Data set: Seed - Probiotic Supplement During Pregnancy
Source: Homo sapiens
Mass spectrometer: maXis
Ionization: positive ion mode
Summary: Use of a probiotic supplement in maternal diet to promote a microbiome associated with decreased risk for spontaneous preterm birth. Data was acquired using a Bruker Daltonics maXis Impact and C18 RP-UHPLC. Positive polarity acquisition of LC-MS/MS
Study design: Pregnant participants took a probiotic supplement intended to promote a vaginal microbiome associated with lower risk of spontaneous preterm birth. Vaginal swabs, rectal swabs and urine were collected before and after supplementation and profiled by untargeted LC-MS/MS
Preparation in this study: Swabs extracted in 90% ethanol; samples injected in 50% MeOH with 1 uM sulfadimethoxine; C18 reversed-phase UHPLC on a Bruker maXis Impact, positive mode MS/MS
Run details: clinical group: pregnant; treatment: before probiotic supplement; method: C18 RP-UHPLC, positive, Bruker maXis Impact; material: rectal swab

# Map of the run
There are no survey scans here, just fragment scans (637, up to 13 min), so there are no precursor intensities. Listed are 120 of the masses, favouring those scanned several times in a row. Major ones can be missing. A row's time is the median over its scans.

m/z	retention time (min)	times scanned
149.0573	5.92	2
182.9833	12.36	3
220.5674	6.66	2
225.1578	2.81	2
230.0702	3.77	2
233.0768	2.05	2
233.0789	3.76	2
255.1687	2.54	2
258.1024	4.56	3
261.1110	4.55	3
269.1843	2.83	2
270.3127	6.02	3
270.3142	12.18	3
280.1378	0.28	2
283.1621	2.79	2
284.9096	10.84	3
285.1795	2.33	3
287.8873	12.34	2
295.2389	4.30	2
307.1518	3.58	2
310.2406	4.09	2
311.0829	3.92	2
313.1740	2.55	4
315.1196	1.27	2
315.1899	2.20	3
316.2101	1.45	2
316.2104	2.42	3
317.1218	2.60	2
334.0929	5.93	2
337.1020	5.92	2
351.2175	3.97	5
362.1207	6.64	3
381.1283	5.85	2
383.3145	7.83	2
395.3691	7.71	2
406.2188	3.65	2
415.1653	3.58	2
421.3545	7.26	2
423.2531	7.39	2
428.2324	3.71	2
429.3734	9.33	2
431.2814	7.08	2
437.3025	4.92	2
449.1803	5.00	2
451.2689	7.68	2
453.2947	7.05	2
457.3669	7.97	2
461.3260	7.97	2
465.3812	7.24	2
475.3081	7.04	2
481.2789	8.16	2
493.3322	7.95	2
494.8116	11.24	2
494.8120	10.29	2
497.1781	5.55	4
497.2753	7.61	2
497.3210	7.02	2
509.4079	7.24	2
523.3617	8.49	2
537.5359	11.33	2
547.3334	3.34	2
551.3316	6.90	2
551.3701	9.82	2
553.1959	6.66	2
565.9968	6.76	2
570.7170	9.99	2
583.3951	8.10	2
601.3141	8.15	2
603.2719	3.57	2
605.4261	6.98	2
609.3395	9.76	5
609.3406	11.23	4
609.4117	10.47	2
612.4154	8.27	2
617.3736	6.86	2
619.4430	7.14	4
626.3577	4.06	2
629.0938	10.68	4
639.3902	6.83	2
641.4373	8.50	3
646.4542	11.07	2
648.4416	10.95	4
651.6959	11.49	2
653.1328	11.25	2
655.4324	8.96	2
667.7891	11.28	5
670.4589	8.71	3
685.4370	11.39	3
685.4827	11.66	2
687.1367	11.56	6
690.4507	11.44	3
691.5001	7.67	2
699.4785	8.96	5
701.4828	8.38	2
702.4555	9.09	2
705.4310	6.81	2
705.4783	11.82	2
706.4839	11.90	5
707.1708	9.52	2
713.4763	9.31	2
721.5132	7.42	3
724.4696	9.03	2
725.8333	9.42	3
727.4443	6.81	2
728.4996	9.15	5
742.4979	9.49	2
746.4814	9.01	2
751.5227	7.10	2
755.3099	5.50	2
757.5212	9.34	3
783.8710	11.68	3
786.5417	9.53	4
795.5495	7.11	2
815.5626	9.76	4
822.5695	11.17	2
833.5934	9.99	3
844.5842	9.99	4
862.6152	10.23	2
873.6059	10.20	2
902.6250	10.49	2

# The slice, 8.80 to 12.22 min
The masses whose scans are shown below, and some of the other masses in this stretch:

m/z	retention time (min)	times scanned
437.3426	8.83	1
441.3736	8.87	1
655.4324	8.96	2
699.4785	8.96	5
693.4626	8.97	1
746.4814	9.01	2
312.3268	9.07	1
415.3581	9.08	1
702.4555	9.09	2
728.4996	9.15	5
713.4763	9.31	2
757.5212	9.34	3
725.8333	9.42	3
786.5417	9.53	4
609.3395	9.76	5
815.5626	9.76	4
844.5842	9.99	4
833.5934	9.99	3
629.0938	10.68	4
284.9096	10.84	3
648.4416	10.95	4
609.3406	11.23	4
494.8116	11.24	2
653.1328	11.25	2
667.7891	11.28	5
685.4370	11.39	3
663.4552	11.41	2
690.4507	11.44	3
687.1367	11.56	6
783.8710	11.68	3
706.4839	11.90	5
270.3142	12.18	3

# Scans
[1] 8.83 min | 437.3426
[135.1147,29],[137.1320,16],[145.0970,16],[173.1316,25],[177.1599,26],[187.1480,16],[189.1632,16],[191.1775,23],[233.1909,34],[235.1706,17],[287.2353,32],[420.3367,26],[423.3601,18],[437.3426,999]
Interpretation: Composition C30H45O2+; not identified further.
Peak formulas, by exact mass: 437.3426 C30H45O2+ precursor | 287.2353 C20H31O+ | 235.1706 C15H23O2+ | 233.1909 C16H25O+ | 191.1775 C14H23+ | 189.1632 C14H21+ | 187.1480 C14H19+ | 173.1316 C13H17+ | 137.1320 C10H17+

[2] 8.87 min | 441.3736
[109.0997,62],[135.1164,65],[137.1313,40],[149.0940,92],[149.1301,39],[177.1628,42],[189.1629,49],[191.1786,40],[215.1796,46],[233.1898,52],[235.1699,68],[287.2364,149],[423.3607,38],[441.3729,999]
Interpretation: [M+H]+ of C30H48O2, probably 11-oxo-alpha-amyrin, CC1CCC2(C)CCC3(C)C(=CC(=O)C4C5(C)CCC(O)C(C)(C)C5CCC43C)C2C1C. Likely class: Prenol lipids.
Ranked candidates for C30H48O2 [M+H]+: 11-oxo-alpha-amyrin, CC1CCC2(C)CCC3(C)C(=CC(=O)C4C5(C)CCC(O)C(C)(C)C5CCC43C)C2C1C: 0.72 | 11-oxo-beta-amyrin, CC1(C)CCC2(C)CCC3(C)C(=CC(=O)C4C5(C)CCC(O)C(C)(C)C5CCC43C)C2C1: 0.16 | something else: 0.12
Peak formulas, by exact mass: 441.3729 C30H49O2+ precursor | 423.3607 C30H47O+ | 287.2364 C20H31O+ | 235.1699 C15H23O2+ | 233.1898 C16H25O+ | 215.1796 C16H23+ | 191.1786 C14H23+ | 189.1629 C14H21+ | 177.1628 C13H21+ | 137.1313 C10H17+ | 135.1164 C10H15+ | 109.0997 C8H13+

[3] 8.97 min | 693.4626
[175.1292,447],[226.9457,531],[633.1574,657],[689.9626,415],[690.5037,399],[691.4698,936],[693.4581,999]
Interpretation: Best ion formula, uncertain: C37H66NaO10+. This scan alone may not settle the call.

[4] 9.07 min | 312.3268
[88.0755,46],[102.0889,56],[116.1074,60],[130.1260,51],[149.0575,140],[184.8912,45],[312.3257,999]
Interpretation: Best ion formula, uncertain: C20H42NO+. This scan alone may not settle the call.

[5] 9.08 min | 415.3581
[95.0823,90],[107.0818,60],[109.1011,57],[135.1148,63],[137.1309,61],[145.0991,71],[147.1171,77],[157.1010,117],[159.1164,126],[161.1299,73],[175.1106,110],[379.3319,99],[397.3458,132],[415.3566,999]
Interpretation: Composition C28H47O2+; not identified further. Likely class: Steroids and steroid derivatives.
Ranked candidates for C28H46O2 [M+H]+: CC(C)C(C)C=CC(C)C1CCC2C3CC=C4CC(O)CCC4(C)C3CC(O)C12C: 0.10 | 5alpha-ergosta-7,22-diene-3beta,5-diol, CC(C)C(C)C=CC(C)C1CCC2C3=CCC4(O)CC(O)CCC4(C)C3CCC21C: 0.05 | CC(C)C(C)C=CC(C)C1CCC2C3CC(=O)C4CC(O)CCC4(C)C3CCC12C: 0.04 | CC(C)CCCC(C)C1CCC2C3C(O)C=C4CC(=O)CC(C)C4(C)C3CCC12C: 0.04 | something else: 0.77
Peak formulas, by exact mass: 415.3566 C28H47O2+ precursor | 397.3458 C28H45O+ | 175.1106 C12H15O+ | 159.1164 C12H15+ | 157.1010 C12H13+ | 147.1171 C11H15+ | 137.1309 C10H17+ | 109.1011 C8H13+

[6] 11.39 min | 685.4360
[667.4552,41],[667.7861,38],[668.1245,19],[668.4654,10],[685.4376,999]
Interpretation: Best ion formula, uncertain: C42H63NaO4P+. This ion alone may not settle the call.

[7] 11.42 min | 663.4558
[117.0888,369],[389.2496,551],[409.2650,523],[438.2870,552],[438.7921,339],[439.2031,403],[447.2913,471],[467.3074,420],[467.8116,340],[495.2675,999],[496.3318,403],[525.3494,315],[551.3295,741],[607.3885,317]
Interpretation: [M+H]+ of C42H63O4P; a weak lead is Tris(2,4-di-tert-butylphenyl)phosphate, CC(C)(C)c1ccc(OP(=O)(Oc2ccc(C(C)(C)C)cc2C(C)(C)C)Oc2ccc(C(C)(C)C)cc2C(C)(C)C)c(C(C)(C)C)c1 or something close to it. Likely class: Organic phosphoric acids and derivatives.
Ranked candidates for C42H63O4P [M+H]+: Tris(2,4-di-tert-butylphenyl)phosphate, CC(C)(C)c1ccc(OP(=O)(Oc2ccc(C(C)(C)C)cc2C(C)(C)C)Oc2ccc(C(C)(C)C)cc2C(C)(C)C)c(C(C)(C)C)c1: 0.43 | tris(2,6-ditert-butylphenyl) phosphate, CC(C)(C)c1cccc(C(C)(C)C)c1OP(=O)(Oc1c(C(C)(C)C)cccc1C(C)(C)C)Oc1c(C(C)(C)C)cccc1C(C)(C)C: 0.06 | something else: 0.51
Peak formulas, by exact mass: 607.3885 C38H56O4P+ | 551.3295 C34H48O4P+ | 525.3494 C33H50O3P+ | 495.2675 C30H40O4P+ | 439.2031 C26H32O4P+

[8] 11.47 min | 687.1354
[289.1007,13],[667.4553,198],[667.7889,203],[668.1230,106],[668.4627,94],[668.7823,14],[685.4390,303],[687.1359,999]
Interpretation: Reads as inorganic or metal-containing ion. This scan alone may not settle the call.

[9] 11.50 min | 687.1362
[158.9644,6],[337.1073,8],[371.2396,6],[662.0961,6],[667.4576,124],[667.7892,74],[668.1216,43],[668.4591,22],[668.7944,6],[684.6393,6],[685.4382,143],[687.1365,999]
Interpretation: Reads as inorganic or metal-containing ion. This scan alone may not settle the call.

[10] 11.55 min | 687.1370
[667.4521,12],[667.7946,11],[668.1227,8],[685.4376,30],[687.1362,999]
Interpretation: Reads as inorganic or metal-containing ion. This scan alone may not settle the call.

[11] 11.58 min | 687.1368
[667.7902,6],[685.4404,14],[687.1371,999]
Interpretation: Reads as inorganic or metal-containing ion. This scan alone may not settle the call.

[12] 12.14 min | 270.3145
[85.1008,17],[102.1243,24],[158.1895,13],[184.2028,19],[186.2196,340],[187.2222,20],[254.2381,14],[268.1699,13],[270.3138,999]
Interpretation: Composition C18H40N+; not identified further. This scan alone may not settle the call.

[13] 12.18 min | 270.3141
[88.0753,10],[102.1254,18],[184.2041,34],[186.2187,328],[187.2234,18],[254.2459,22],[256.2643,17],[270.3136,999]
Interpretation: Composition C18H40N+; not identified further. This scan alone may not settle the call.

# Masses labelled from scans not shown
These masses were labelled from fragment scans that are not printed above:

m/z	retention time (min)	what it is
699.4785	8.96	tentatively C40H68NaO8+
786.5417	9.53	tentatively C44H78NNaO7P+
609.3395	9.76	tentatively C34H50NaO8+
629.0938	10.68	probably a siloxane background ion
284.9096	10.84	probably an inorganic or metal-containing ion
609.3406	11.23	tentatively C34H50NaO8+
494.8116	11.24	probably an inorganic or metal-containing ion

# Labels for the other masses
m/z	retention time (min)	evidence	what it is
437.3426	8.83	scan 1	C30H45O2+
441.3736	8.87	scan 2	likely 11-oxo-alpha-amyrin, C30H48O2 [M+H]+
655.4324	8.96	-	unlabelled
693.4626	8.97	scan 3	tentatively C37H66NaO10+
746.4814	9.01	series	likely a PEG-type polymer or detergent, one of a series with steps of C2H4O
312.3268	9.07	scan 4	tentatively C20H42NO+
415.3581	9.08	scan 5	C28H47O2+
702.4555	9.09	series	likely a PEG-type polymer or detergent, one of a series with steps of C2H4O
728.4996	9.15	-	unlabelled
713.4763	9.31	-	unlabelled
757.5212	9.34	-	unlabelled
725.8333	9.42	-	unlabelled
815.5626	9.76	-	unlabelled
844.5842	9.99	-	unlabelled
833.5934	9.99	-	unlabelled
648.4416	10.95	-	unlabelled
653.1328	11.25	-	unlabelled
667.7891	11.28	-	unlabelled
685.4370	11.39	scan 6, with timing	probably [M+Na]+ of the molecule that gives 663.4552 (tentatively Tris(2,4-di-tert-butylphenyl)phosphate or an isomer), usually a lab contaminant
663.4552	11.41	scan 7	tentatively Tris(2,4-di-tert-butylphenyl)phosphate or an isomer, C42H63O4P [M+H]+, usually a lab contaminant
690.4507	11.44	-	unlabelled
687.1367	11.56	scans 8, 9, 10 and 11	probably an inorganic or metal-containing ion
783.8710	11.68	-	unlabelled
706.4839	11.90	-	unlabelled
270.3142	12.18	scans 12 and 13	probably C18H40N+

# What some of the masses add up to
- At 11.41 min, 2 masses probably come from one molecule, tentatively Tris(2,4-di-tert-butylphenyl)phosphate or an isomer (C42H63O4P), usually a lab contaminant: 663.4552 [M+H]+ and 685.4370 [M+Na]+.